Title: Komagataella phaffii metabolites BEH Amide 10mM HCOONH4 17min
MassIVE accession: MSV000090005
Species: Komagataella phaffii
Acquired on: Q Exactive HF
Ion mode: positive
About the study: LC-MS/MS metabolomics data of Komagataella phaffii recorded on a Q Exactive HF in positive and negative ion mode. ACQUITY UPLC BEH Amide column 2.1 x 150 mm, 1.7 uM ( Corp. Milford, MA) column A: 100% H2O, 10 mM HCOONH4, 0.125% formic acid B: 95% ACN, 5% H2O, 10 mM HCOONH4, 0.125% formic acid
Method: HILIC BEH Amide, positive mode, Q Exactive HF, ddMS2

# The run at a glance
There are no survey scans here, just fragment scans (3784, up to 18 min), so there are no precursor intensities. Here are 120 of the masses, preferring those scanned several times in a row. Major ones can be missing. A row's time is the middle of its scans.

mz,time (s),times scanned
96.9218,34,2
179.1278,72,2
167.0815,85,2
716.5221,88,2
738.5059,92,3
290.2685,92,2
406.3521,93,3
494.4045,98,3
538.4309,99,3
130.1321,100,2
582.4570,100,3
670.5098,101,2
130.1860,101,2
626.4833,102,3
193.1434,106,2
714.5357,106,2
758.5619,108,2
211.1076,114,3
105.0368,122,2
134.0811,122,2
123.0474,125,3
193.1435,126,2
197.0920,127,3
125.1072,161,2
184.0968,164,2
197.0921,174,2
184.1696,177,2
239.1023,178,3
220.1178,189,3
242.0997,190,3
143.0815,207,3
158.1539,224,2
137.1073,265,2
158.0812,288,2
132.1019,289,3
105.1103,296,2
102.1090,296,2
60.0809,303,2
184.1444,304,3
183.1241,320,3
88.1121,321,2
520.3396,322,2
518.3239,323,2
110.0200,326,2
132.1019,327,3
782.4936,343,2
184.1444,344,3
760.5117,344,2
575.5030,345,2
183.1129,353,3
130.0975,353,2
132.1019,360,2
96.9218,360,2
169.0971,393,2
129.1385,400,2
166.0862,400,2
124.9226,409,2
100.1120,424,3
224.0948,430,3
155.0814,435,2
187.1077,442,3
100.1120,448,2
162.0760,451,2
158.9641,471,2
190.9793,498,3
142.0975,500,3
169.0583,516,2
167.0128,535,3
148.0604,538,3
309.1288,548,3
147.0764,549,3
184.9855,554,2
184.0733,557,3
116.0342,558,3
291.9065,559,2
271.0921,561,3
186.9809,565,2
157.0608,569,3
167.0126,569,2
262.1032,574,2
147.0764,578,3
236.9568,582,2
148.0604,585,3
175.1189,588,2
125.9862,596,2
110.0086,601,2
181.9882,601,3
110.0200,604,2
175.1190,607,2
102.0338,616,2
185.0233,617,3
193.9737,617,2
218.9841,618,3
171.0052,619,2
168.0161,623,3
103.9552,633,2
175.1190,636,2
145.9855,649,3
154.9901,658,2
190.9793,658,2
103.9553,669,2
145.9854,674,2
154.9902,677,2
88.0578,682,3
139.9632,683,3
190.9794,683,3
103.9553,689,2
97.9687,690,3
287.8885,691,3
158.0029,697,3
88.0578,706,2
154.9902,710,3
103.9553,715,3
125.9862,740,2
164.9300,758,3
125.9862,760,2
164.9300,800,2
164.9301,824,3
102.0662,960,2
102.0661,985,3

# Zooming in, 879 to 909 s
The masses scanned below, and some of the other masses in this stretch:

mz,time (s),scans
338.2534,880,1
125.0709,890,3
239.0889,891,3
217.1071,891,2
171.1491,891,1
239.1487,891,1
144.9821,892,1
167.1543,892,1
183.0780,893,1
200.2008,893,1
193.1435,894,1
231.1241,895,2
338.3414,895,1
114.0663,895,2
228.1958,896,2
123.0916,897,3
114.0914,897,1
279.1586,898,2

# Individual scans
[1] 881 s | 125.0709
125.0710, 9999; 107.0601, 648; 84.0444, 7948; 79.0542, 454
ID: Composition C6H9N2O+; not identified further. Estimated probability 0.99.
Annotated peaks: 84.0444 = C4H6NO+ (C2H3N lost); 107.0601 = C6H7N2+ (H2O lost); 125.0710 = C6H9N2O+ (precursor)

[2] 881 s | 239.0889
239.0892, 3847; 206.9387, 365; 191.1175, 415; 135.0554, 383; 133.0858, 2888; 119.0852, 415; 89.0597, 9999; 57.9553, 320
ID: [M+Na]+ of C10H16O5; best candidate, uncertain: Lactone G (AA-DEG), O=C1CCCCC(=O)OCCOCCO1. This ion alone may not settle the call. Estimated probability 0.58.
Annotated peaks: 89.0597 = C4H9O2+; 119.0852 = C9H11+; 133.0858 = C6H13O3+; 239.0892 = C10H16NaO5+ (precursor)

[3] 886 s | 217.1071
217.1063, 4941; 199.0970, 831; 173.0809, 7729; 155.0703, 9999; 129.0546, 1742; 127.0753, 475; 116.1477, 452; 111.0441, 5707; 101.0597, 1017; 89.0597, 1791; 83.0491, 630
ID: Tentatively Lactone G (AA-DEG), O=C1CCCCC(=O)OCCOCCO1 or a related isomer (C10H16O5, [M+H]+). Estimated probability 0.62.
Structure candidates for C10H16O5 [M+H]+, most likely first: Lactone G (AA-DEG), O=C1CCCCC(=O)OCCOCCO1 (34%); not listed (66%)
Annotated peaks: 83.0491 = C5H7O+; 89.0597 = C4H9O2+; 101.0597 = C5H9O2+; 111.0441 = C6H7O2+; 127.0753 = C7H11O2+ (C3H6O3 lost); 129.0546 = C6H9O3+ (C4H8O2 lost); 155.0703 = C8H11O3+ (C2H6O2 lost); 173.0809 = C8H13O4+ (C2H4O lost); 199.0970 = C10H15O4+ (H2O lost); 217.1063 = C10H17O5+ (precursor)

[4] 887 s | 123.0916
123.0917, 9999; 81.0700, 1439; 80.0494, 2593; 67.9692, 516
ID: Likely formula C7H10N2 ([M+H]+, ion C7H11N2+). Estimated probability 0.92.
Structure candidates for C7H10N2 [M+H]+, most likely first: N-methyl-N-(3-pyridylmethyl)amine, CNCc1cccnc1 (14%); not listed (86%)
Annotated peaks: 80.0494 = C5H6N+ (C2H5N lost); 81.0700 = C6H9+ (CH2N2 lost); 123.0917 = C7H11N2+ (precursor)

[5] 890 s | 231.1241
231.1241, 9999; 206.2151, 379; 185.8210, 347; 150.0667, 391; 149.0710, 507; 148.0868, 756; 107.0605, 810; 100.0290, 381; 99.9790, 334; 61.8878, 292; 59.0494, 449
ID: Ion formula probably C12H15N4O+. Estimated probability 0.51.
Annotated peaks: 59.0494 = C3H7O+; 107.0605 = C6H7N2+; 148.0868 = C8H10N3+ (C4H5NO lost); 149.0710 = C8H9N2O+ (C4H6N2 lost); 150.0667 = C7H8N3O+ (C5H7N lost); 231.1241 = C12H15N4O+ (precursor)

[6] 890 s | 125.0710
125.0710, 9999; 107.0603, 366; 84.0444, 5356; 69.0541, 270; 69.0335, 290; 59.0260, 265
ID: Composition C6H9N2O+; not identified further. Estimated probability 0.99.
Annotated peaks: 69.0335 = C4H5O+ (C2H4N2 lost); 84.0444 = C4H6NO+ (C2H3N lost); 107.0603 = C6H7N2+ (H2O lost); 125.0710 = C6H9N2O+ (precursor)

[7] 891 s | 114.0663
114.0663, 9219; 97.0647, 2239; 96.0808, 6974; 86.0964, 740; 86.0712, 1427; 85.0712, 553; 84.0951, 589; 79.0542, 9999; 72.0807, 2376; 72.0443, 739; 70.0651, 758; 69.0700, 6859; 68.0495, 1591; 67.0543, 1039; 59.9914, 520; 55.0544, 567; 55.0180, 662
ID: Composition C4H8N3O+; not identified further.

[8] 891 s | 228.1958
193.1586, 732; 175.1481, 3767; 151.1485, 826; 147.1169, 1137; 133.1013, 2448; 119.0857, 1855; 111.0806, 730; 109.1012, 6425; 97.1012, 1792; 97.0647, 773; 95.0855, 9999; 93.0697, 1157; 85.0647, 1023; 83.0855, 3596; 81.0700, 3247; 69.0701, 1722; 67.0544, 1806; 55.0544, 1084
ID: Composition C13H26NO2+; not identified further. Estimated probability 1.00.
Annotated peaks: 55.0544 = C4H7+; 67.0544 = C5H7+; 69.0701 = C5H9+; 81.0700 = C6H9+; 83.0855 = C6H11+; 85.0647 = C5H9O+; 93.0697 = C7H9+; 95.0855 = C7H11+; 97.0647 = C6H9O+; 97.1012 = C7H13+; 109.1012 = C8H13+; 111.0806 = C7H11O+; 119.0857 = C9H11+; 133.1013 = C10H13+; 147.1169 = C11H15+; 151.1485 = C11H19+ (C2H7NO2 lost); 175.1481 = C13H19+ (2 H2O + NH3 lost); 193.1586 = C13H21O+ (H2O + NH3 lost)

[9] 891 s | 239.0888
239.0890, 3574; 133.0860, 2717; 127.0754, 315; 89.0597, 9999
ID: [M+Na]+ of C10H16O5; best candidate, uncertain: Lactone G (AA-DEG), O=C1CCCCC(=O)OCCOCCO1. This ion alone may not settle the call. Estimated probability 0.58.
Annotated peaks: 89.0597 = C4H9O2+; 133.0860 = C6H13O3+; 239.0890 = C10H16NaO5+ (precursor)

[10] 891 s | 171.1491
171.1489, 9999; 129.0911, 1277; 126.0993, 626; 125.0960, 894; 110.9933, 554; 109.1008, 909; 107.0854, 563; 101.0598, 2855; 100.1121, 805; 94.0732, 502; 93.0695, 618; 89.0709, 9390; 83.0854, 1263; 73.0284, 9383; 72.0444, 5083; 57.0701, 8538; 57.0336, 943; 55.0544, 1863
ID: Likely formula C9H18N2O ([M+H]+, ion C9H19N2O+). Estimated probability 0.90.
Structure candidates for C9H18N2O [M+H]+, most likely first: 3-Cyclohexyl-1,1-dimethylurea, CN(C)C(=O)NC1CCCCC1 (15%); not listed (85%)
Annotated peaks: 55.0544 = C4H7+; 57.0336 = C3H5O+; 57.0701 = C4H9+; 72.0444 = C3H6NO+ (C6H13N lost); 83.0854 = C6H11+ (C3H8N2O lost); 89.0709 = C3H9N2O+ (C6H10 lost); 93.0695 = C7H9+; 100.1121 = C6H14N+ (C3H5NO lost); 107.0854 = C8H11+; 109.1008 = C8H13+ (CH6N2O lost); 125.0960 = C8H13O+ (CH6N2 lost); 171.1489 = C9H19N2O+ (precursor)

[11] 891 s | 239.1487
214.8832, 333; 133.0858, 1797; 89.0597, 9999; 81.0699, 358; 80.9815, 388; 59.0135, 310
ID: [M+H]+ of C10H22O6; best candidate, uncertain: pentaethylene glycol, OCCOCCOCCOCCOCCO. Estimated probability 0.52.
Structure candidates for C10H22O6 [M+H]+, most likely first: pentaethylene glycol, OCCOCCOCCOCCOCCO (52%); not listed (48%)
Annotated peaks: 89.0597 = C4H9O2+; 133.0858 = C6H13O3+

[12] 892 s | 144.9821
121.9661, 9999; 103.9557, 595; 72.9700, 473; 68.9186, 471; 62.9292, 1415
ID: Likely inorganic or metal-containing ion. Estimated probability 0.65.

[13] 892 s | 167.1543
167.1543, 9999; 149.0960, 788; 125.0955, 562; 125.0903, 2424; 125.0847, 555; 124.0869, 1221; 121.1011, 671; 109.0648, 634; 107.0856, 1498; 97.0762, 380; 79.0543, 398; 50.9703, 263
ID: Ion formula probably C10H19N2+. The call may need more than this one scan.

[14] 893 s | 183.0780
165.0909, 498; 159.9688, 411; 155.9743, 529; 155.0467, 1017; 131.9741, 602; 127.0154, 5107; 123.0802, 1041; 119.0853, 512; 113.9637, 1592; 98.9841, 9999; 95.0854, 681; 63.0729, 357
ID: C6H15O4P, seen as [M+H]+; assigned to Triethyl phosphate, CCOP(=O)(OCC)OCC. A better scan would help confirm this. Estimated probability 0.91.
Structure candidates for C6H15O4P [M+H]+, most likely first: Triethyl phosphate, CCOP(=O)(OCC)OCC (91%); not listed (9%)
Annotated peaks: 98.9841 = H4O4P+ (C6H12 lost); 127.0154 = C2H8O4P+ (C4H8 lost); 155.0467 = C4H12O4P+ (C2H4 lost)

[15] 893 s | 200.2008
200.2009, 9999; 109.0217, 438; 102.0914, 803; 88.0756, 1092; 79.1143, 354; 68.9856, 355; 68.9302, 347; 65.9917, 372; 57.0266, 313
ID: Likely formula C12H25NO ([M+H]+, ion C12H26NO+).

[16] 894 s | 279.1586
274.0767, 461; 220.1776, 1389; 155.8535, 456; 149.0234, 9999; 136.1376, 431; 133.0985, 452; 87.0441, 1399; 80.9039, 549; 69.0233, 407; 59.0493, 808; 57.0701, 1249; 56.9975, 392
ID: Likely formula C16H22O4 ([M+H]+, ion C16H23O4+). Estimated probability 0.88.
Structure candidates for C16H22O4 [M+H]+, most likely first: Dibutyl phthalate, CCCCOC(=O)c1ccccc1C(=O)OCCCC (39%); Diisobutyl phthalate, CC(C)COC(=O)c1ccccc1C(=O)OCC(C)C (9%); Octyl hydrogen phthalate, CCCCCCCCOC(=O)c1ccccc1C(=O)O (3%); not listed (49%)
Annotated peaks: 57.0701 = C4H9+; 59.0493 = C3H7O+; 87.0441 = C4H7O2+; 149.0234 = C8H5O3+

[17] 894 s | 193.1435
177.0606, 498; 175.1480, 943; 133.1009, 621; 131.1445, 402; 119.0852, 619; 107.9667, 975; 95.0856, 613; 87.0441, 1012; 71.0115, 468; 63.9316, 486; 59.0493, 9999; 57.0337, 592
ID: Likely formula C9H20O4 ([M+H]+, ion C9H21O4+). Estimated probability 0.93.
Structure candidates for C9H20O4 [M+H]+, most likely first: 2-[2-(2-hydroxypropoxy)propoxy]propan-1-ol, CC(O)COC(C)COC(C)CO (10%); 3-[3-(3-hydroxypropoxy)propoxy]propan-1-ol, OCCCOCCCOCCCO (10%); 1-[2-(2-hydroxypropoxy)propoxy]propan-2-ol, CC(O)COCC(C)OCC(C)O (5%); not listed (75%)
Annotated peaks: 57.0337 = C3H5O+; 59.0493 = C3H7O+; 87.0441 = C4H7O2+; 95.0856 = C7H11+

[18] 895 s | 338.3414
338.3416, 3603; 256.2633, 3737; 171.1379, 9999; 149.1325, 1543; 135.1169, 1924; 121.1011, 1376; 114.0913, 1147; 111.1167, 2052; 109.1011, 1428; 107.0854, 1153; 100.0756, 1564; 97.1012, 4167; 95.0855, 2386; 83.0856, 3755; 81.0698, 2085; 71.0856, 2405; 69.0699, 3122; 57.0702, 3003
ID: Composition C22H44NO+; not identified further. Estimated probability 0.99.
Annotated peaks: 57.0702 = C4H9+; 69.0699 = C5H9+; 71.0856 = C5H11+; 81.0698 = C6H9+; 83.0856 = C6H11+; 95.0855 = C7H11+; 97.1012 = C7H13+; 100.0756 = C5H10NO+; 107.0854 = C8H11+; 109.1011 = C8H13+; 111.1167 = C8H15+; 114.0913 = C6H12NO+; 121.1011 = C9H13+; 135.1169 = C10H15+; 149.1325 = C11H17+; 256.2633 = C16H34NO+ (C6H10 lost); 338.3416 = C22H44NO+ (precursor)

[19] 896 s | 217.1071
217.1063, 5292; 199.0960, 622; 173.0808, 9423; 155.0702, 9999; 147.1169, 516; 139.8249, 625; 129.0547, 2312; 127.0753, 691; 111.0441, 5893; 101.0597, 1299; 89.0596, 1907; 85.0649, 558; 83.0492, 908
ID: Tentatively Lactone G (AA-DEG), O=C1CCCCC(=O)OCCOCCO1 or a related isomer (C10H16O5, [M+H]+). Estimated probability 0.62.
Structure candidates for C10H16O5 [M+H]+, most likely first: Lactone G (AA-DEG), O=C1CCCCC(=O)OCCOCCO1 (34%); not listed (66%)
Annotated peaks: 83.0492 = C5H7O+; 85.0649 = C5H9O+; 89.0596 = C4H9O2+; 101.0597 = C5H9O2+; 111.0441 = C6H7O2+; 127.0753 = C7H11O2+ (C3H6O3 lost); 129.0547 = C6H9O3+ (C4H8O2 lost); 155.0702 = C8H11O3+ (C2H6O2 lost); 173.0808 = C8H13O4+ (C2H4O lost); 199.0960 = C10H15O4+ (H2O lost); 217.1063 = C10H17O5+ (precursor)

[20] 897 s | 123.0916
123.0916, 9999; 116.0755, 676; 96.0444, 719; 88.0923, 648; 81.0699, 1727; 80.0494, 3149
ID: Likely formula C7H10N2 ([M+H]+, ion C7H11N2+). Estimated probability 0.90.
Annotated peaks: 80.0494 = C5H6N+ (C2H5N lost); 81.0699 = C6H9+ (CH2N2 lost); 123.0916 = C7H11N2+ (precursor)

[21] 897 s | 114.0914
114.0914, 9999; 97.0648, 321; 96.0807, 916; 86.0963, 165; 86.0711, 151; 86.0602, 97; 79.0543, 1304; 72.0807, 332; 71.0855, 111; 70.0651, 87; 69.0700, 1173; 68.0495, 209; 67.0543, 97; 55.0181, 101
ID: Composition C6H12NO+; not identified further. Estimated probability 1.00.
Annotated peaks: 55.0181 = C3H3O+ (C3H9N lost); 67.0543 = C5H7+ (CH5NO lost); 68.0495 = C4H6N+ (C2H6O lost); 69.0700 = C5H9+ (CH3NO lost); 70.0651 = C4H8N+ (C2H4O lost); 71.0855 = C5H11+ (HNCO lost); 72.0807 = C4H10N+ (C2H2O lost); 79.0543 = C6H7+ (H2O + NH3 lost); 86.0602 = C4H8NO+ (C2H4 lost); 86.0963 = C5H12N+ (CO lost); 96.0807 = C6H10N+ (H2O lost); 97.0648 = C6H9O+ (NH3 lost); 114.0914 = C6H12NO+ (precursor)

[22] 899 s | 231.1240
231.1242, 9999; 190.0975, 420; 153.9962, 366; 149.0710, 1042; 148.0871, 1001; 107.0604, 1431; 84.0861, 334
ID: Likely formula C12H14N4O ([M+H]+, ion C12H15N4O+). Estimated probability 0.85.
Annotated peaks: 107.0604 = C6H7N2+; 148.0871 = C8H10N3+ (C4H5NO lost); 149.0710 = C8H9N2O+ (C4H6N2 lost); 190.0975 = C10H12N3O+ (C2H3N lost); 231.1242 = C12H15N4O+ (precursor)

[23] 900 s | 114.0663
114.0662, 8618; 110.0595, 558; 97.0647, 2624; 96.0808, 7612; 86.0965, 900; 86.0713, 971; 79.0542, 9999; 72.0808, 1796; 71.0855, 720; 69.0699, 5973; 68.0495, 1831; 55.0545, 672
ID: Composition C4H8N3O+; not identified further. A better scan would help confirm this.

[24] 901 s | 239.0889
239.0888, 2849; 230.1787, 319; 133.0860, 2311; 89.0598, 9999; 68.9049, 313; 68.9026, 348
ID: [M+Na]+ of C10H16O5; best candidate, uncertain: Lactone G (AA-DEG), O=C1CCCCC(=O)OCCOCCO1. This ion alone may not settle the call. Estimated probability 0.58.
Annotated peaks: 89.0598 = C4H9O2+; 133.0860 = C6H13O3+; 239.0888 = C10H16NaO5+ (precursor)

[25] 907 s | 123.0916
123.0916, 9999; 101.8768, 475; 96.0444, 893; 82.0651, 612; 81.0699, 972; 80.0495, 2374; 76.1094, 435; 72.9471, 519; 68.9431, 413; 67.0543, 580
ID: Likely formula C7H10N2 ([M+H]+, ion C7H11N2+). Estimated probability 0.83.
Annotated peaks: 67.0543 = C5H7+ (C2H4N2 lost); 80.0495 = C5H6N+ (C2H5N lost); 81.0699 = C6H9+ (CH2N2 lost); 82.0651 = C5H8N+ (C2H3N lost); 123.0916 = C7H11N2+ (precursor)

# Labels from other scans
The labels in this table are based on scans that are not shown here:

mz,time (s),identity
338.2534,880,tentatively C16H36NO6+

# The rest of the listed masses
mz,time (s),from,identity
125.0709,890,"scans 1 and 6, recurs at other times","C6H9N2O+ (perhaps background, or a peak's tail)"
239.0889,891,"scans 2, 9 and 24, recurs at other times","tentatively Lactone G (AA-DEG), C10H16O5 [M+Na]+, usually a lab contaminant (perhaps background, or a peak's tail)"
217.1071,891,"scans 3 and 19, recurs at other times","tentatively Lactone G (AA-DEG) or an isomer, C10H16O5 [M+H]+, usually a lab contaminant (perhaps background, or a peak's tail)"
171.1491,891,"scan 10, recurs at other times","probably C9H18N2O [M+H]+ (perhaps background, or a peak's tail)"
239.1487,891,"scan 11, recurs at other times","tentatively pentaethylene glycol, C10H22O6 [M+H]+, usually a lab contaminant (perhaps background, or a peak's tail)"
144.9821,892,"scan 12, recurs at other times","probably an inorganic or metal-containing ion (perhaps background, or a peak's tail)"
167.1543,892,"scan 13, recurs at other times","tentatively C10H19N2+ (perhaps background, or a peak's tail)"
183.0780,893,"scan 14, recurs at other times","likely Triethyl phosphate, C6H15O4P [M+H]+, usually a lab contaminant (perhaps background, or a peak's tail)"
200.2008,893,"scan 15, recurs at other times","probably C12H25NO [M+H]+ (perhaps background, or a peak's tail)"
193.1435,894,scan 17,probably C9H20O4 [M+H]+
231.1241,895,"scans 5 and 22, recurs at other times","probably C12H14N4O [M+H]+ (perhaps background, or a peak's tail)"
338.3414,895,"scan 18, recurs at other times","C22H44NO+ (perhaps background, or a peak's tail)"
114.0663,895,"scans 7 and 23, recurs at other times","probably C4H8N3O+ (perhaps background, or a peak's tail)"
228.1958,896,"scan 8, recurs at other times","C13H26NO2+ (perhaps background, or a peak's tail)"
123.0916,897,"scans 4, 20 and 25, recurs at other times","probably C7H10N2 [M+H]+ (perhaps background, or a peak's tail)"
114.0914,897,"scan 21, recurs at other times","C6H12NO+ (perhaps background, or a peak's tail)"
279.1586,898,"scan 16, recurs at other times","probably C16H22O4 [M+H]+ (perhaps background, or a peak's tail)"